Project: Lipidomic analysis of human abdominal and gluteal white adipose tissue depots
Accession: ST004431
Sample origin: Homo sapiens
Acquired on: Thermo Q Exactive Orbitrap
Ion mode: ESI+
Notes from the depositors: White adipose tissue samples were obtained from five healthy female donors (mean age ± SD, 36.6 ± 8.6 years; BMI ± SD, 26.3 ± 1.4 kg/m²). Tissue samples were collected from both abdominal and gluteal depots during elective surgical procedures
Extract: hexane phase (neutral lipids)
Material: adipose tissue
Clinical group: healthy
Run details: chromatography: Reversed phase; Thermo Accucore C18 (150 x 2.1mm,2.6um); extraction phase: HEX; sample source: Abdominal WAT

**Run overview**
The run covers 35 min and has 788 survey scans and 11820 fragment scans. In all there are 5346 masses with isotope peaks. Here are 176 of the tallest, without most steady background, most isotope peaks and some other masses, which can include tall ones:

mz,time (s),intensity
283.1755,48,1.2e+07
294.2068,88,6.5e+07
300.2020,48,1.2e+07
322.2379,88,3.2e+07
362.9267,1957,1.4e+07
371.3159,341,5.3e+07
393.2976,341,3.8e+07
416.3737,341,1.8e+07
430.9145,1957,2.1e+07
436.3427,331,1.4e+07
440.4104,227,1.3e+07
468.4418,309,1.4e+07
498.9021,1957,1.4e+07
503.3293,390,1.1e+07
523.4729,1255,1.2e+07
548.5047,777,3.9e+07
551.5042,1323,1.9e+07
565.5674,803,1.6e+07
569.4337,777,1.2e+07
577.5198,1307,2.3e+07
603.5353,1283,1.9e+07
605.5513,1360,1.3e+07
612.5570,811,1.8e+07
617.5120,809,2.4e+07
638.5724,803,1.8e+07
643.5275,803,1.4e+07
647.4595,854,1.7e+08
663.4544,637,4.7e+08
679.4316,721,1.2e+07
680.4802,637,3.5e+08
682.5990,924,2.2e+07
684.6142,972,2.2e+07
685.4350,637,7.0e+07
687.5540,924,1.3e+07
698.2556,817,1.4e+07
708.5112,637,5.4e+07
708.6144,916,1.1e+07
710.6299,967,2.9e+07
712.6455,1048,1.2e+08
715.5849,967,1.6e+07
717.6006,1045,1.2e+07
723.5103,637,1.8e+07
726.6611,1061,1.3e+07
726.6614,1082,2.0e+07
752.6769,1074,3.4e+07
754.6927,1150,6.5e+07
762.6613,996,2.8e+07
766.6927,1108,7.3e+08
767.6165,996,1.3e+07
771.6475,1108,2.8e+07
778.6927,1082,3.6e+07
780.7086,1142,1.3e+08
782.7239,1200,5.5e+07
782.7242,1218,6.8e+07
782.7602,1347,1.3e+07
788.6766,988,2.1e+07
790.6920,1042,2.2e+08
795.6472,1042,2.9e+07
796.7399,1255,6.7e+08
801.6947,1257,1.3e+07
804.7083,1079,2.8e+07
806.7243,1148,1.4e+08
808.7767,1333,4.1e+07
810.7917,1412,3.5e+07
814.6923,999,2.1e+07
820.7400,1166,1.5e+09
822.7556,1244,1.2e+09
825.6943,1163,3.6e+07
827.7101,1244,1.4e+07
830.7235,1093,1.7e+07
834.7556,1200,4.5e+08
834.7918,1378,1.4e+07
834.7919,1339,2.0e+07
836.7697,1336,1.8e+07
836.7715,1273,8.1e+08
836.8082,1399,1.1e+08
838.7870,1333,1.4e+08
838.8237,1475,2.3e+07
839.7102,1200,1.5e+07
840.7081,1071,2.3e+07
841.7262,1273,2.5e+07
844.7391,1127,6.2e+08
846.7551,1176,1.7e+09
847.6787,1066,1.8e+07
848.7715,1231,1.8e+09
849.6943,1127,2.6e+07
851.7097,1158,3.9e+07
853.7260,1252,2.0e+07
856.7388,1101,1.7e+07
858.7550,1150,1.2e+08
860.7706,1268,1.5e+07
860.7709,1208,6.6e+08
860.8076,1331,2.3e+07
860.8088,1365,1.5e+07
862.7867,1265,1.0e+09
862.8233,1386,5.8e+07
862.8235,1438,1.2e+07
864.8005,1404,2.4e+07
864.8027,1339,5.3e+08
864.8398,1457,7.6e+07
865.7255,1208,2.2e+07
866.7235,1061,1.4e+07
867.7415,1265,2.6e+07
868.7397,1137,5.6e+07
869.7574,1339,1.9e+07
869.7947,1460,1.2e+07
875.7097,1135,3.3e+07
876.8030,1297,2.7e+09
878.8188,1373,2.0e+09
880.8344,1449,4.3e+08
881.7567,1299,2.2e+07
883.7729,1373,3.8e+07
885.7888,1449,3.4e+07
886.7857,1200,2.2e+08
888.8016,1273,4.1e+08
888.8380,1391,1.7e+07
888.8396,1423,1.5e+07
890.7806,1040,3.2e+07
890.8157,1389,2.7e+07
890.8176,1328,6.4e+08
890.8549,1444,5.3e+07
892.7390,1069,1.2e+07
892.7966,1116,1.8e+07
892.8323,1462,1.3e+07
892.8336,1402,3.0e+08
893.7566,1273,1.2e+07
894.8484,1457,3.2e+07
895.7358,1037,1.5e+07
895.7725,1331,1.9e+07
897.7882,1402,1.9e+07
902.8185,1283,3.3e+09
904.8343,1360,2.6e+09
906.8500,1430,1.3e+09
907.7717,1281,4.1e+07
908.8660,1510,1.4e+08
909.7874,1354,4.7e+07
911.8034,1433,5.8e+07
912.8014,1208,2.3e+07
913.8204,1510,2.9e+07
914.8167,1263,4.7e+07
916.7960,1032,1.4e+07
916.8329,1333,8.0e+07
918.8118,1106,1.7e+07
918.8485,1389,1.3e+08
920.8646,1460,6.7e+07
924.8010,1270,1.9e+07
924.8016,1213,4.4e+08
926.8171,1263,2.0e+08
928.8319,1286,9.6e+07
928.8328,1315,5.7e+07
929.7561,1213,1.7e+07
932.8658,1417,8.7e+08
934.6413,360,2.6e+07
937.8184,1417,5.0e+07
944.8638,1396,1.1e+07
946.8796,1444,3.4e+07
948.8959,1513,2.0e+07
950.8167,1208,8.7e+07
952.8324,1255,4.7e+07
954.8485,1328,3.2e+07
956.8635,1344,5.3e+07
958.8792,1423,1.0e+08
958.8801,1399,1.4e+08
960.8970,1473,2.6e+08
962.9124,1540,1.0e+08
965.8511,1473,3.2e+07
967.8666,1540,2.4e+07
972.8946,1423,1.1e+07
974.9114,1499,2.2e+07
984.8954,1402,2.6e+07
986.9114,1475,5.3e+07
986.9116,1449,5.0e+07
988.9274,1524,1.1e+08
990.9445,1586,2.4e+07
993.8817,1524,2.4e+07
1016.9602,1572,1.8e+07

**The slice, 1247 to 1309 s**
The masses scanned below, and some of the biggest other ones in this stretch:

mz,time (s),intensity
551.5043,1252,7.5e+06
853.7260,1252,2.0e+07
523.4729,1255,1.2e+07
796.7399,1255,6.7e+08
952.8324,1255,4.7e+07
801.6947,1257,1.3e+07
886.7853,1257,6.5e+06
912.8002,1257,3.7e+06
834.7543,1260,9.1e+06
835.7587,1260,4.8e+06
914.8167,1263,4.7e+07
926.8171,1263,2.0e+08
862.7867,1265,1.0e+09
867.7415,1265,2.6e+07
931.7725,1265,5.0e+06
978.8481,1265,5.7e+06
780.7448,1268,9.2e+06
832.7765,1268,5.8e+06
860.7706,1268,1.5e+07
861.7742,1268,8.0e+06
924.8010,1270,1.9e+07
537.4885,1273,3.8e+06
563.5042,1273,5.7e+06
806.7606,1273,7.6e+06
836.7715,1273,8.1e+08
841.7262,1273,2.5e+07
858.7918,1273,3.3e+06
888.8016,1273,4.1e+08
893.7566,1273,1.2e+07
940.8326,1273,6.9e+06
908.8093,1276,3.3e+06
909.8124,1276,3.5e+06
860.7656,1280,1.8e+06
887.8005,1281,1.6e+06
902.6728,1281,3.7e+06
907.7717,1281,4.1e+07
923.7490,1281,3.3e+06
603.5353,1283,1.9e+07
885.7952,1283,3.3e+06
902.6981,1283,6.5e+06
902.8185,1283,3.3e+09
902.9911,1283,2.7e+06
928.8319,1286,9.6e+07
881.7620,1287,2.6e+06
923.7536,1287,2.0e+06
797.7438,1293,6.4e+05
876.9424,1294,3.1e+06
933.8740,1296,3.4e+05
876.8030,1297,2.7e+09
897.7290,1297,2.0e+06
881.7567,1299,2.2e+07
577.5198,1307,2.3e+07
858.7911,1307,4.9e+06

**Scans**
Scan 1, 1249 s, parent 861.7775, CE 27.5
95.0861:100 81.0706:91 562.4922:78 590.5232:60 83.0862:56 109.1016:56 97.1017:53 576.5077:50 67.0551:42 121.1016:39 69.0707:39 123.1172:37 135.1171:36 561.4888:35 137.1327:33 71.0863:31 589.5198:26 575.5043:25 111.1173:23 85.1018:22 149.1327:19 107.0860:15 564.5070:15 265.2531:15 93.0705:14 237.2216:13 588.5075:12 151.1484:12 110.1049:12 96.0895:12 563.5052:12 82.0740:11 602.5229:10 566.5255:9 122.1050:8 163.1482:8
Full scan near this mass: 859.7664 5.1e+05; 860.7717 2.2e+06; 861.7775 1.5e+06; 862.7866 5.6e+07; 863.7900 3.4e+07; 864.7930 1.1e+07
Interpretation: Ion formula probably C54H102NO6+.

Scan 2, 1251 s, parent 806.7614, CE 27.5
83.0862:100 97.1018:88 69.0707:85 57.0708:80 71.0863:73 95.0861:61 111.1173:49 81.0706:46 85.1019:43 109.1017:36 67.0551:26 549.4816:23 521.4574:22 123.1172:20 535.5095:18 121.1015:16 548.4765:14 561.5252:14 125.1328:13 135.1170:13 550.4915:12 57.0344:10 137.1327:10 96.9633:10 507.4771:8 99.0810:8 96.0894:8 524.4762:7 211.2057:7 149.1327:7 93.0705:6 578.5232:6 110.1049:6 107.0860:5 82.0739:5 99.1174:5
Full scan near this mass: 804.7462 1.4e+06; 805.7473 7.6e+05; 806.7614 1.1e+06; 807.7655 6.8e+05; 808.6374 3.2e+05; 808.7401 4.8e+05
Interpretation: Likely formula C51H96O5 ([M+NH4]+, ion C51H100NO5+). Class: Glycerolipids.
Peaks: m/z 57.0344 C3H5O+; m/z 57.0708 C4H9+; m/z 67.0551 C5H7+; m/z 69.0707 C5H9+; m/z 71.0863 C5H11+; m/z 81.0706 C6H9+; m/z 83.0862 C6H11+; m/z 85.1019 C6H13+; m/z 93.0705 C7H9+; m/z 95.0861 C7H11+; m/z 97.1018 C7H13+; m/z 99.0810 C6H11O+; m/z 99.1174 C7H15+; m/z 107.0860 C8H11+; m/z 109.1017 C8H13+; m/z 111.1173 C8H15+; m/z 125.1328 C9H17+; m/z 137.1327 C10H17+; m/z 211.2057 C14H27O+; m/z 521.4574 C33H61O4+; m/z 535.5095 C35H67O3+; m/z 561.5252 C37H69O3+

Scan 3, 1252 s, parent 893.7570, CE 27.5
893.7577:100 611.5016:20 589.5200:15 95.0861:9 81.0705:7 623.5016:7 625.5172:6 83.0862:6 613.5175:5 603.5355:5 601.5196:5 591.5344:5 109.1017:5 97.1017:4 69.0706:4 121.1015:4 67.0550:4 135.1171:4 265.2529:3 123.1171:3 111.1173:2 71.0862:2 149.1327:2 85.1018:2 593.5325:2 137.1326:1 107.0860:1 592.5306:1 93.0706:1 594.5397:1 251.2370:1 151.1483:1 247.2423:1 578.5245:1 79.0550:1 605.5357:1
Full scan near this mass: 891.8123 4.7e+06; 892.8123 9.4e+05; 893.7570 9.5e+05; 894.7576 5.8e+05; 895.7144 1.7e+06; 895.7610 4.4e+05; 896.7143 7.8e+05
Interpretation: Likely formula C56H102O6 ([M+Na]+, ion C56H102NaO6+).
Peaks: m/z 67.0550 C5H7+; m/z 69.0706 C5H9+; m/z 71.0862 C5H11+; m/z 81.0705 C6H9+; m/z 83.0862 C6H11+; m/z 85.1018 C6H13+; m/z 93.0706 C7H9+; m/z 95.0861 C7H11+; m/z 97.1017 C7H13+; m/z 107.0860 C8H11+; m/z 109.1017 C8H13+; m/z 111.1173 C8H15+; m/z 137.1326 C10H17+; m/z 151.1483 C11H19+; m/z 247.2423 C18H31+; m/z 265.2529 C18H33O+; m/z 591.5344 C36H72NaO4+; m/z 593.5325 C41H69O2+; m/z 611.5016 C38H68NaO4+; m/z 613.5175 C38H70NaO4+; m/z 623.5016 C39H68NaO4+; m/z 625.5172 C39H70NaO4+; m/z 893.7577 C56H102NaO6+ (precursor)

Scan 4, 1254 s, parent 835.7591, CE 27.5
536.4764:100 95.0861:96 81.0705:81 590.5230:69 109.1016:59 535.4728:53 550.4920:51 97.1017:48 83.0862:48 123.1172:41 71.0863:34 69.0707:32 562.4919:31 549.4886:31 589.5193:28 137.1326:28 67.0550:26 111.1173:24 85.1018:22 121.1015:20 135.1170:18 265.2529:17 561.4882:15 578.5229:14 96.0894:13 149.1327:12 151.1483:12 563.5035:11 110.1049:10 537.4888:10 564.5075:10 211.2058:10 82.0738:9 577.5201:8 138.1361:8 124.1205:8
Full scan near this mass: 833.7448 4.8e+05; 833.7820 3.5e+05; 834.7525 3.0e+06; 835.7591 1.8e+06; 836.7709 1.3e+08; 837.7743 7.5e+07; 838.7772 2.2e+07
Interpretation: Ion formula C52H100NO6+; adduct and structure open. Class: Glycerolipids. What was isolated is the M+1 isotope of that ion.

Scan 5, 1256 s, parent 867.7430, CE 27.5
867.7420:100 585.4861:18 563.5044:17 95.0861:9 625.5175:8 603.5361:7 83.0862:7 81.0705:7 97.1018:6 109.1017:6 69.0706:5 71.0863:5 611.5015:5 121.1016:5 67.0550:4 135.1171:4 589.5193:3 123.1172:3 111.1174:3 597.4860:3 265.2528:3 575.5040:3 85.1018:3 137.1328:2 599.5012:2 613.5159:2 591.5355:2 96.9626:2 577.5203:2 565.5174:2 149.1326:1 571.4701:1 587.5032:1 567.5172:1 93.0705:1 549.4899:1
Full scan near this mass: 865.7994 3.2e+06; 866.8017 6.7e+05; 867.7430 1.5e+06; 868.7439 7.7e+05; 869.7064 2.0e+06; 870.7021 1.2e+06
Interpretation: Ion formula probably C54H100NaO6+.
Peaks: m/z 67.0550 C5H7+; m/z 69.0706 C5H9+; m/z 71.0863 C5H11+; m/z 81.0705 C6H9+; m/z 83.0862 C6H11+; m/z 85.1018 C6H13+; m/z 93.0705 C7H9+; m/z 95.0861 C7H11+; m/z 97.1018 C7H13+; m/z 109.1017 C8H13+; m/z 111.1174 C8H15+; m/z 137.1328 C10H17+; m/z 565.5174 C34H70NaO4+; m/z 567.5172 C39H67O2+; m/z 585.4861 C36H66NaO4+; m/z 587.5032 C36H68NaO4+; m/z 589.5193 C36H70NaO4+; m/z 597.4860 C37H66NaO4+; m/z 611.5015 C38H68NaO4+; m/z 625.5175 C39H70NaO4+; m/z 867.7420 C54H100NaO6+ (precursor)

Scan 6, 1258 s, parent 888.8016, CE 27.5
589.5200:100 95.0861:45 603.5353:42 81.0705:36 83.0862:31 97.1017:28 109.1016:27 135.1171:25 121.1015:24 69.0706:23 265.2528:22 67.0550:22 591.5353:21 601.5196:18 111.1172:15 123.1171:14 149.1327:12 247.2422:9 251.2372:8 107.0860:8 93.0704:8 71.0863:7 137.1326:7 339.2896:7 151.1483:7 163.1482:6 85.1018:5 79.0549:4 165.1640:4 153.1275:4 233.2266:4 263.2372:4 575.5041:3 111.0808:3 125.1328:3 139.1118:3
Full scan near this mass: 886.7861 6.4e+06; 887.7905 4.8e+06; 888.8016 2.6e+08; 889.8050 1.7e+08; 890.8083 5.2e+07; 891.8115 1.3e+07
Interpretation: Appears at about the same time as scan 3, and together they fit one molecule, C56H102O6, as [M+Na]+ there and [M+NH4]+ here. triacylglycerol; TG 53:3; C56H102O6; [M+NH4]+.
Peaks: m/z 67.0550 C5H7+; m/z 69.0706 C5H9+; m/z 71.0863 C5H11+; m/z 79.0549 C6H7+; m/z 81.0705 C6H9+; m/z 83.0862 C6H11+; m/z 85.1018 C6H13+; m/z 93.0704 C7H9+; m/z 95.0861 C7H11+; m/z 97.1017 C7H13+; m/z 107.0860 C8H11+; m/z 109.1016 C8H13+; m/z 111.1172 C8H15+; m/z 137.1326 C10H17+; m/z 151.1483 C11H19+; m/z 153.1275 C10H17O+; m/z 163.1482 C12H19+; m/z 165.1640 C12H21+; m/z 247.2422 C18H31+; m/z 251.2372 C17H31O+; m/z 265.2528 C18H33O+; m/z 589.5200 C38H69O4+; m/z 591.5353 C38H71O4+; m/z 601.5196 C39H69O4+; m/z 603.5353 C39H71O4+

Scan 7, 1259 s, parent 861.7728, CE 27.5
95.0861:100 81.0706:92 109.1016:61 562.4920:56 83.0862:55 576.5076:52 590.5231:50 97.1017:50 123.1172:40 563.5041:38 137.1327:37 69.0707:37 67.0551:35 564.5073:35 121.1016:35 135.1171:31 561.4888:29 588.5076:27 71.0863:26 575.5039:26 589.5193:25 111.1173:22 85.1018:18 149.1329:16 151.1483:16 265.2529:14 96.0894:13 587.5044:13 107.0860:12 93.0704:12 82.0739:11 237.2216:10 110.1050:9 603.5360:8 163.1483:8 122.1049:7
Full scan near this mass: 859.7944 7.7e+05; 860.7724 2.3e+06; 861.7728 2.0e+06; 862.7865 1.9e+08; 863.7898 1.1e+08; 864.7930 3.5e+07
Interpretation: Ion formula probably C54H102NO6+.

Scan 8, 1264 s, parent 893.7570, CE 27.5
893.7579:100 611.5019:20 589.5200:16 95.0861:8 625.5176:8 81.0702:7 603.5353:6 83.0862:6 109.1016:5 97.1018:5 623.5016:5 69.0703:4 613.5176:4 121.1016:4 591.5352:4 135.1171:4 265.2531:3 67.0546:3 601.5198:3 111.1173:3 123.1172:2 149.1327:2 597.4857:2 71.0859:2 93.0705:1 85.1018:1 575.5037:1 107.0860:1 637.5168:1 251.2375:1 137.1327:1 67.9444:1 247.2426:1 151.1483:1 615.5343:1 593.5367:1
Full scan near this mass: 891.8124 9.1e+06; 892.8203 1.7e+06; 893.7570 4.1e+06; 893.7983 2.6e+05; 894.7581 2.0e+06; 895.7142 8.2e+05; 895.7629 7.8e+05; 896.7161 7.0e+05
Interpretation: Elutes with scan 6, and the two masses fit one molecule, C56H102O6, as [M+NH4]+ there and [M+Na]+ here. That would make the ion C56H102NaO6+.
Peaks: m/z 67.0546 C5H7+; m/z 69.0703 C5H9+; m/z 71.0859 C5H11+; m/z 81.0702 C6H9+; m/z 83.0862 C6H11+; m/z 85.1018 C6H13+; m/z 93.0705 C7H9+; m/z 95.0861 C7H11+; m/z 97.1018 C7H13+; m/z 107.0860 C8H11+; m/z 109.1016 C8H13+; m/z 111.1173 C8H15+; m/z 137.1327 C10H17+; m/z 151.1483 C11H19+; m/z 247.2426 C18H31+; m/z 251.2375 C17H31O+; m/z 265.2531 C18H33O+; m/z 575.5037 C35H68NaO4+; m/z 611.5019 C38H68NaO4+; m/z 613.5176 C38H70NaO4+; m/z 615.5343 C38H72NaO4+; m/z 623.5016 C39H68NaO4+; m/z 625.5176 C39H70NaO4+; m/z 893.7579 C56H102NaO6+ (precursor)

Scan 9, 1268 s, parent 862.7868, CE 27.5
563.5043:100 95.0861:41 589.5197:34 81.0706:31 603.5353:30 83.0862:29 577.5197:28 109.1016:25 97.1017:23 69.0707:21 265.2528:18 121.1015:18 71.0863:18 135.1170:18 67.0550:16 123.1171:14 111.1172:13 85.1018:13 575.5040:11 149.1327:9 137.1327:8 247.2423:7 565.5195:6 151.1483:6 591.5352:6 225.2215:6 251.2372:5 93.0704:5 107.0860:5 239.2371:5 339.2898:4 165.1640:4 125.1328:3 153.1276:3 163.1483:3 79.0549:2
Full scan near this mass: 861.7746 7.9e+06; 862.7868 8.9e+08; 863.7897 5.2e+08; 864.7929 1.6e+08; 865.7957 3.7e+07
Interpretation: Lipid: TG 51:2 (C54H100O6, [M+NH4]+).
Peaks: m/z 67.0550 C5H7+; m/z 69.0707 C5H9+; m/z 71.0863 C5H11+; m/z 81.0706 C6H9+; m/z 83.0862 C6H11+; m/z 85.1018 C6H13+; m/z 93.0704 C7H9+; m/z 95.0861 C7H11+; m/z 97.1017 C7H13+; m/z 107.0860 C8H11+; m/z 109.1016 C8H13+; m/z 111.1172 C8H15+; m/z 137.1327 C10H17+; m/z 151.1483 C11H19+; m/z 225.2215 C15H29O+; m/z 239.2371 C16H31O+; m/z 247.2423 C18H31+; m/z 251.2372 C17H31O+; m/z 265.2528 C18H33O+; m/z 563.5043 C36H67O4+; m/z 565.5195 C36H69O4+; m/z 575.5040 C37H67O4+; m/z 577.5197 C37H69O4+; m/z 589.5197 C38H69O4+; m/z 591.5352 C38H71O4+; m/z 603.5353 C39H71O4+

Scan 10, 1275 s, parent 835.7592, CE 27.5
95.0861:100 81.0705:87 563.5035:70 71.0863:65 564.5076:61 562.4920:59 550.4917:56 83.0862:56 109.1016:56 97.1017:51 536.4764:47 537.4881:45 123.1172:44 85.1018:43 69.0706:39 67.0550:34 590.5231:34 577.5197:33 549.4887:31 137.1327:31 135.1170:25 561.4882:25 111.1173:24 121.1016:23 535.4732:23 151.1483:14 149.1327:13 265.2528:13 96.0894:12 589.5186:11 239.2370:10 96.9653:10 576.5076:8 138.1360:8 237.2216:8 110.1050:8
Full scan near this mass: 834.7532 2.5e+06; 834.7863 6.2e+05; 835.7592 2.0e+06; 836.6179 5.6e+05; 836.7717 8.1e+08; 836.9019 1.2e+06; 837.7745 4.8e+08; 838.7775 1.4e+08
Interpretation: Ion formula probably C52H100NO6+.

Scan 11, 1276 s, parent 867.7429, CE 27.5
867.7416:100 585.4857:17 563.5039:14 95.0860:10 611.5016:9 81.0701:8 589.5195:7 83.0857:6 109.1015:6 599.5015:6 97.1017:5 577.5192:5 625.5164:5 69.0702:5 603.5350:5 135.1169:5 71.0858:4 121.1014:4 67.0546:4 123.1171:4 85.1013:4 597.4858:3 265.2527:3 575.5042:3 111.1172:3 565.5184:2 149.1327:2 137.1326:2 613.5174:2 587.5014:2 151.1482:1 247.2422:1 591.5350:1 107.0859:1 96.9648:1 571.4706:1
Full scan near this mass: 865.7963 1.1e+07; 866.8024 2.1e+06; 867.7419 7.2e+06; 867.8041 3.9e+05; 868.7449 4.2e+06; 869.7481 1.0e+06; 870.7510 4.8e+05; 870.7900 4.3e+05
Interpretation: Comes out with scan 9, and the two masses fit one molecule, C54H100O6, as [M+NH4]+ there and [M+Na]+ here. That would make the ion C54H100NaO6+.
Peaks: m/z 67.0546 C5H7+; m/z 69.0702 C5H9+; m/z 71.0858 C5H11+; m/z 81.0701 C6H9+; m/z 83.0857 C6H11+; m/z 85.1013 C6H13+; m/z 95.0860 C7H11+; m/z 97.1017 C7H13+; m/z 107.0859 C8H11+; m/z 109.1015 C8H13+; m/z 111.1172 C8H15+; m/z 137.1326 C10H17+; m/z 151.1482 C11H19+; m/z 247.2422 C18H31+; m/z 565.5184 C34H70NaO4+; m/z 571.4706 C35H64NaO4+; m/z 577.5192 C35H70NaO4+; m/z 591.5350 C36H72NaO4+; m/z 603.5350 C37H72NaO4+; m/z 611.5016 C38H68NaO4+; m/z 613.5174 C38H70NaO4+; m/z 867.7416 C54H100NaO6+ (precursor)

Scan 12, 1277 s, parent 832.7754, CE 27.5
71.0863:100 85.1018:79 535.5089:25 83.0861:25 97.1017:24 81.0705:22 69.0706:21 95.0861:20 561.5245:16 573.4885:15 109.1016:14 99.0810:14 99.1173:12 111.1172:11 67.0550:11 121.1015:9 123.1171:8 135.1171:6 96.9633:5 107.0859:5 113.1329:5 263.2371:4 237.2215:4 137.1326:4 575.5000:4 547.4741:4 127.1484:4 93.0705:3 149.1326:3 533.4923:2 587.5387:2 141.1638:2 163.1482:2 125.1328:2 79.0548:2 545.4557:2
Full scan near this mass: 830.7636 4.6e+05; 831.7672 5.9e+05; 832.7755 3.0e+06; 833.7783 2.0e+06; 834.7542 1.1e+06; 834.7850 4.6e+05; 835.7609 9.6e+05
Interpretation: Likely formula C53H98O5 ([M+NH4]+, ion C53H102NO5+). Class: Glycerolipids.
Peaks: m/z 67.0550 C5H7+; m/z 69.0706 C5H9+; m/z 71.0863 C5H11+; m/z 81.0705 C6H9+; m/z 83.0861 C6H11+; m/z 85.1018 C6H13+; m/z 95.0861 C7H11+; m/z 97.1017 C7H13+; m/z 99.0810 C6H11O+; m/z 99.1173 C7H15+; m/z 107.0859 C8H11+; m/z 109.1016 C8H13+; m/z 111.1172 C8H15+; m/z 113.1329 C8H17+; m/z 535.5089 C35H67O3+

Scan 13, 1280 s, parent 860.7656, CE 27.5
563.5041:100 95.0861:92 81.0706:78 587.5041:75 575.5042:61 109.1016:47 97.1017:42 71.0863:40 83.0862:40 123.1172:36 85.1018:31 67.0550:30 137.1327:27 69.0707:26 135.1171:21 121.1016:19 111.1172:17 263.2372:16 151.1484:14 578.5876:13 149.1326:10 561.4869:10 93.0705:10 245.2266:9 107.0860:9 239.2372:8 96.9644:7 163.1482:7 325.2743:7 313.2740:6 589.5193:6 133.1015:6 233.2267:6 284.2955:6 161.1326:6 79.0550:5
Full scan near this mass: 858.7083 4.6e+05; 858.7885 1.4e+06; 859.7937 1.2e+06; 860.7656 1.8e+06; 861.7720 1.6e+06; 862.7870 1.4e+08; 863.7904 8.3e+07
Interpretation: By mass alone: 151.1484 C11H19+, 137.1327 C10H17+, 133.1015 C10H13+, 111.1172 C8H15+, 109.1016 C8H13+, 107.0860 C8H11+, 97.1017 C7H13+, 95.0861 C7H11+, 93.0705 C7H9+, 85.1018 C6H13+, 83.0862 C6H11+, 81.0706 C6H9+, 79.0550 C6H7+, 71.0863 C5H11+, 69.0707 C5H9+, 67.0550 C5H7+.

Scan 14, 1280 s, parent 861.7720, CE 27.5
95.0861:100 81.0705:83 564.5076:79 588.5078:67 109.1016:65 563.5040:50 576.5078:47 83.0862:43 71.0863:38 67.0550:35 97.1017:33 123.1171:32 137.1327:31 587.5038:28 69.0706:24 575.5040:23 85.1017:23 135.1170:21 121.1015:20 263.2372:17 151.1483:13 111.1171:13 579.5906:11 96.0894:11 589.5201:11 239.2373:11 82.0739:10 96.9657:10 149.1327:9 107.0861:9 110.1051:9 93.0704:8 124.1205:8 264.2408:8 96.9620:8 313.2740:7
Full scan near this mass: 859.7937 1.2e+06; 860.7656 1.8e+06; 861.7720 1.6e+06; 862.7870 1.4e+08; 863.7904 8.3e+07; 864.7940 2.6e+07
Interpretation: By mass alone: 151.1483 C11H19+, 137.1327 C10H17+, 111.1171 C8H15+, 109.1016 C8H13+, 107.0861 C8H11+, 97.1017 C7H13+, 95.0861 C7H11+, 93.0704 C7H9+, 85.1017 C6H13+, 83.0862 C6H11+, 81.0705 C6H9+, 71.0863 C5H11+, 69.0706 C5H9+, 67.0550 C5H7+.

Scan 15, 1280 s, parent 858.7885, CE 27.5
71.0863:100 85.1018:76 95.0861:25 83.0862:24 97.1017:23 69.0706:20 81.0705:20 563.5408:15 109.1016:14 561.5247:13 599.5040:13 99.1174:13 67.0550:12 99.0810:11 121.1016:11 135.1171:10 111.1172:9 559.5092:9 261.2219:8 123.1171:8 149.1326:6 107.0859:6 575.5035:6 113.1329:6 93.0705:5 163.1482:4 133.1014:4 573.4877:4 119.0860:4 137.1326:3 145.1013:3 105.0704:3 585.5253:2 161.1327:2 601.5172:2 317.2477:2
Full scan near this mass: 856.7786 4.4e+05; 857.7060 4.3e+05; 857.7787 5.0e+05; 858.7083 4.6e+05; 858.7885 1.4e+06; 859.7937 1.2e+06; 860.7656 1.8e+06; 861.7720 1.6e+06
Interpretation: Ion formula probably C55H104NO5+.
Peaks: m/z 67.0550 C5H7+; m/z 69.0706 C5H9+; m/z 71.0863 C5H11+; m/z 81.0705 C6H9+; m/z 83.0862 C6H11+; m/z 85.1018 C6H13+; m/z 93.0705 C7H9+; m/z 95.0861 C7H11+; m/z 97.1017 C7H13+; m/z 99.0810 C6H11O+; m/z 99.1174 C7H15+; m/z 107.0859 C8H11+; m/z 109.1016 C8H13+; m/z 111.1172 C8H15+; m/z 113.1329 C8H17+; m/z 163.1482 C12H19+; m/z 261.2219 C18H29O+; m/z 559.5092 C37H67O3+; m/z 561.5247 C37H69O3+; m/z 563.5408 C37H71O3+

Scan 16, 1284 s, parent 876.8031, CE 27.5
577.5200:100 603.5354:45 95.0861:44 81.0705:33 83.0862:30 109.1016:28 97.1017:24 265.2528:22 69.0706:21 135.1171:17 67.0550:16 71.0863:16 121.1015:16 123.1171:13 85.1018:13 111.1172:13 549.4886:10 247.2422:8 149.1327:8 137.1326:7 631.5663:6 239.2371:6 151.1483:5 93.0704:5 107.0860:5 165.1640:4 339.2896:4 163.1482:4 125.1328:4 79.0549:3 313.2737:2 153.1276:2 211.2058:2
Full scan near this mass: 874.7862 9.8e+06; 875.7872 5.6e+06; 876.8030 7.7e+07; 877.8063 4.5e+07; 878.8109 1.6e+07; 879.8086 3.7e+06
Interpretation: Level 3: TG 52:2 | C55H102O6 | [M+NH4]+.
Peaks: m/z 67.0550 C5H7+; m/z 69.0706 C5H9+; m/z 71.0863 C5H11+; m/z 81.0705 C6H9+; m/z 83.0862 C6H11+; m/z 85.1018 C6H13+; m/z 93.0704 C7H9+; m/z 95.0861 C7H11+; m/z 97.1017 C7H13+; m/z 107.0860 C8H11+; m/z 109.1016 C8H13+; m/z 111.1172 C8H15+; m/z 137.1326 C10H17+; m/z 151.1483 C11H19+; m/z 239.2371 C16H31O+; m/z 247.2422 C18H31+; m/z 265.2528 C18H33O+; m/z 549.4886 C35H65O4+; m/z 577.5200 C37H69O4+; m/z 603.5354 C39H71O4+

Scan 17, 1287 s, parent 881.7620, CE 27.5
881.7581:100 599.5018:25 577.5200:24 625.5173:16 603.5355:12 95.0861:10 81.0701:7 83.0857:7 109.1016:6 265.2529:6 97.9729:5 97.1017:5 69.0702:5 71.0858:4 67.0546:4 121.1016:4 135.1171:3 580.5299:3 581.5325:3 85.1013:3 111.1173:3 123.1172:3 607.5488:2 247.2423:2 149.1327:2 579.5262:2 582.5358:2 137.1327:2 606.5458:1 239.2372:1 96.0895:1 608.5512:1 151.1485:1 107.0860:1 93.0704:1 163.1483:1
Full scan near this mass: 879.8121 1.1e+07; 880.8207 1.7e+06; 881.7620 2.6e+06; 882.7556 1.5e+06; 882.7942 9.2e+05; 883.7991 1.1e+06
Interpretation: Likely formula C55H102O6 ([M+Na]+, ion C55H102NaO6+).
Peaks: m/z 67.0546 C5H7+; m/z 69.0702 C5H9+; m/z 71.0858 C5H11+; m/z 81.0701 C6H9+; m/z 83.0857 C6H11+; m/z 85.1013 C6H13+; m/z 93.0704 C7H9+; m/z 95.0861 C7H11+; m/z 97.1017 C7H13+; m/z 107.0860 C8H11+; m/z 109.1016 C8H13+; m/z 111.1173 C8H15+; m/z 137.1327 C10H17+; m/z 151.1485 C11H19+; m/z 239.2372 C16H31O+; m/z 247.2423 C18H31+; m/z 265.2529 C18H33O+; m/z 581.5325 C40H69O2+; m/z 599.5018 C37H68NaO4+; m/z 625.5173 C39H70NaO4+; m/z 881.7581 C55H102NaO6+ (precursor)

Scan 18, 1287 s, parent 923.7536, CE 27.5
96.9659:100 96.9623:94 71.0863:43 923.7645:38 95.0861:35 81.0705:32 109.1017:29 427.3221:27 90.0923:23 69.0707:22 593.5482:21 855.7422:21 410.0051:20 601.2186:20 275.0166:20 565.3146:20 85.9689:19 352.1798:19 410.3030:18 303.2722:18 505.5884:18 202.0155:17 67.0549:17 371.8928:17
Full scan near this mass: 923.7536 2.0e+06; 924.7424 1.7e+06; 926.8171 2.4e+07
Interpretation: By mass alone: 109.1017 C8H13+, 95.0861 C7H11+, 90.0923 C4H12NO+, 81.0705 C6H9+, 71.0863 C5H11+, 69.0707 C5H9+, 67.0549 C5H7+.

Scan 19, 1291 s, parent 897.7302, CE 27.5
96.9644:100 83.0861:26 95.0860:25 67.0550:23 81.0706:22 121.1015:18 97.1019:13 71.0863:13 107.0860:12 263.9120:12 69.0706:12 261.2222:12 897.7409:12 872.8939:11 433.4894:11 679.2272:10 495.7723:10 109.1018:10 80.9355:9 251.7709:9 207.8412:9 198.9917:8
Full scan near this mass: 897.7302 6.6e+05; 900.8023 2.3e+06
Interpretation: Elutes with scan 16, and the two masses fit one molecule, C55H102O6, as [M+NH4]+ there and [M+K]+ here. The ion is then C55H102KO6+.
Peaks: m/z 67.0550 C5H7+; m/z 69.0706 C5H9+; m/z 71.0863 C5H11+; m/z 81.0706 C6H9+; m/z 83.0861 C6H11+; m/z 95.0860 C7H11+; m/z 97.1019 C7H13+; m/z 107.0860 C8H11+; m/z 109.1018 C8H13+; m/z 261.2222 C18H29O+; m/z 897.7409 C55H102KO6+ (precursor)

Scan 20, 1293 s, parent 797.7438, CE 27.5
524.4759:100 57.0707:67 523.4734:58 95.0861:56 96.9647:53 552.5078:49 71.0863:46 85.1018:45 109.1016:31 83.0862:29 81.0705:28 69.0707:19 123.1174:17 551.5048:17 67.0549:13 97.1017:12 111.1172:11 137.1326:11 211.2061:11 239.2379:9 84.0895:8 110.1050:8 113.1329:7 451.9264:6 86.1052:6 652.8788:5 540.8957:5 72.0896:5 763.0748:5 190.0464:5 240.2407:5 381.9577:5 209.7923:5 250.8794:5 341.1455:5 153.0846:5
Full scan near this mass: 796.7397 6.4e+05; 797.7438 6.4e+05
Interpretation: Ion formula C49H98NO6+; adduct and structure open. Class: Glycerolipids. What was isolated is the M+1 isotope of that ion.

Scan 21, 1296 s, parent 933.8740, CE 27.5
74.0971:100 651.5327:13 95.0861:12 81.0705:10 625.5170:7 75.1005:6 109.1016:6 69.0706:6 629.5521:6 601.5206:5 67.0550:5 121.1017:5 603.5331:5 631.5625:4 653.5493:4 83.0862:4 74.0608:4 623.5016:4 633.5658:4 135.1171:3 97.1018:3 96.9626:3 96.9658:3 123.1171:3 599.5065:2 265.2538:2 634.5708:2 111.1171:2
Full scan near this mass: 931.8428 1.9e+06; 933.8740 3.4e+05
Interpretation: By mass alone: 109.1016 C8H13+, 95.0861 C7H11+, 81.0705 C6H9+, 74.0971 C4H12N+, 69.0706 C5H9+.

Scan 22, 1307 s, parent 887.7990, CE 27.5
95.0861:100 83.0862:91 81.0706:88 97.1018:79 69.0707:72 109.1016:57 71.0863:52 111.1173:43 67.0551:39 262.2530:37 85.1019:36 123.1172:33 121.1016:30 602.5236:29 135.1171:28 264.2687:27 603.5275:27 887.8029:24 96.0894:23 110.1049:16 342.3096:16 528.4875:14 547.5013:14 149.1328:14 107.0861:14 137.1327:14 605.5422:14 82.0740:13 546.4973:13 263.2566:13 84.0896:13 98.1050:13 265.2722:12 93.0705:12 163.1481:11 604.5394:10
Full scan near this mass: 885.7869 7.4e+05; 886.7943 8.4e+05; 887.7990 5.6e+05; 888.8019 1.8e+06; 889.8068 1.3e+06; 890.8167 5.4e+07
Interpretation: Ion formula probably C57H105O6+.

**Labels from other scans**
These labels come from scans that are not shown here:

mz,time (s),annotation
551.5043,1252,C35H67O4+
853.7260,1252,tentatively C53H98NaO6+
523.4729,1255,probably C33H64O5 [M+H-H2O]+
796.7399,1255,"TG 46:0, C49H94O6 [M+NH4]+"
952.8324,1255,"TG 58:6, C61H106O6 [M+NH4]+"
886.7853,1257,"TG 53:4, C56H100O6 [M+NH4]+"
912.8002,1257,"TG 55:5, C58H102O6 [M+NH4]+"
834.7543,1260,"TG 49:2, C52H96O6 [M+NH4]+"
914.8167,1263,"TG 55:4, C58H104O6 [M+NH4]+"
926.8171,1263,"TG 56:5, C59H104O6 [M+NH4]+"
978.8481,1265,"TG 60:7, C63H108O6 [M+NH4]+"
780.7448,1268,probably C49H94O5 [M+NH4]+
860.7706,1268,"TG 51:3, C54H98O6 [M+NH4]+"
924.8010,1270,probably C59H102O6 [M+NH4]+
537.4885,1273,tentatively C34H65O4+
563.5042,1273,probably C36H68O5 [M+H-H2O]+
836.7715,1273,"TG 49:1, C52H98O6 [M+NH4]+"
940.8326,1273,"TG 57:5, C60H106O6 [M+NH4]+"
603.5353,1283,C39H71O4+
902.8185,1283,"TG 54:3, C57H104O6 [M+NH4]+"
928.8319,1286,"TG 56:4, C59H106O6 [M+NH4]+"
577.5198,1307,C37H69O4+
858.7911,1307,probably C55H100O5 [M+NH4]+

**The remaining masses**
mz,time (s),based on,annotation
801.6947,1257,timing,probably [M+Na]+ of the molecule that gives 796.7399 (TG 46:0)
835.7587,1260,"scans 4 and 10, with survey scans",probably an isotope peak of 834.7543
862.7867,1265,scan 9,"TG 51:2, C54H100O6 [M+NH4]+"
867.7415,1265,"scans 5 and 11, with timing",probably [M+Na]+ of the molecule that gives 862.7867 (TG 51:2)
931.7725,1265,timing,probably [M+Na]+ of the molecule that gives 926.8171 (TG 56:5)
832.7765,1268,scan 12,probably C53H98O5 [M+NH4]+
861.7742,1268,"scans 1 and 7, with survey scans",probably an isotope peak of 860.7706
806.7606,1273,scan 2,probably C51H96O5 [M+NH4]+
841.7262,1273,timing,probably [M+Na]+ of the molecule that gives 836.7715 (TG 49:1)
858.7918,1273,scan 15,tentatively C55H104NO5+
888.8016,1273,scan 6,"TG 53:3, C56H102O6 [M+NH4]+"
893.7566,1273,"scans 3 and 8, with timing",probably [M+Na]+ of the molecule that gives 888.8016 (TG 53:3)
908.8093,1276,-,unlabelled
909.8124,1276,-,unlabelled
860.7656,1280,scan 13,unlabelled
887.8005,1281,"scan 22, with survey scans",probably an isotope peak of 885.7952
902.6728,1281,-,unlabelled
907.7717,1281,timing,probably [M+Na]+ of the molecule that gives 902.8185 (TG 54:3)
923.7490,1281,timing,probably [M+K]+ of the molecule that gives 902.8185 (TG 54:3)
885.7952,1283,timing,probably [M+H]+ of the molecule that gives 902.8185 (TG 54:3)
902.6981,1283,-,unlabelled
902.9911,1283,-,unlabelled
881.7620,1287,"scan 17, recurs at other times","probably C55H102O6 [M+Na]+ (perhaps background, or a peak's tail)"
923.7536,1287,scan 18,unlabelled
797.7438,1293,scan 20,perhaps an isotope peak of C49H98NO6+
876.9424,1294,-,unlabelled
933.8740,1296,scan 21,unlabelled
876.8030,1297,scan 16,"TG 52:2, C55H102O6 [M+NH4]+"
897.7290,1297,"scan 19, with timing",probably [M+K]+ of the molecule that gives 876.8030 (TG 52:2)
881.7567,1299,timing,probably [M+Na]+ of the molecule that gives 876.8030 (TG 52:2)

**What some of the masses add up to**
- At 1255 s, 2 masses probably come from one molecule, TG 46:0 (C49H94O6): 796.7399 [M+NH4]+ and 801.6947 [M+Na]+.
- At 1263 s, 2 masses probably come from one molecule, TG 56:5 (C59H104O6): 926.8171 [M+NH4]+ and 931.7725 [M+Na]+.
- At 1265 s, 2 masses probably come from one molecule, TG 51:2 (C54H100O6): 862.7867 [M+NH4]+ and 867.7415 [M+Na]+.
- At 1273 s, 2 masses probably come from one molecule, TG 53:3 (C56H102O6): 888.8016 [M+NH4]+ and 893.7566 [M+Na]+.
- At 1273 s, 2 masses probably come from one molecule, TG 49:1 (C52H98O6): 836.7715 [M+NH4]+ and 841.7262 [M+Na]+.
- At 1283 s, 4 masses probably come from one molecule, TG 54:3 (C57H104O6): 902.8185 [M+NH4]+, 885.7952 [M+H]+, 907.7717 [M+Na]+ and 923.7490 [M+K]+.
- At 1297 s, 3 masses probably come from one molecule, TG 52:2 (C55H102O6): 876.8030 [M+NH4]+, 881.7567 [M+Na]+ and 897.7290 [M+K]+.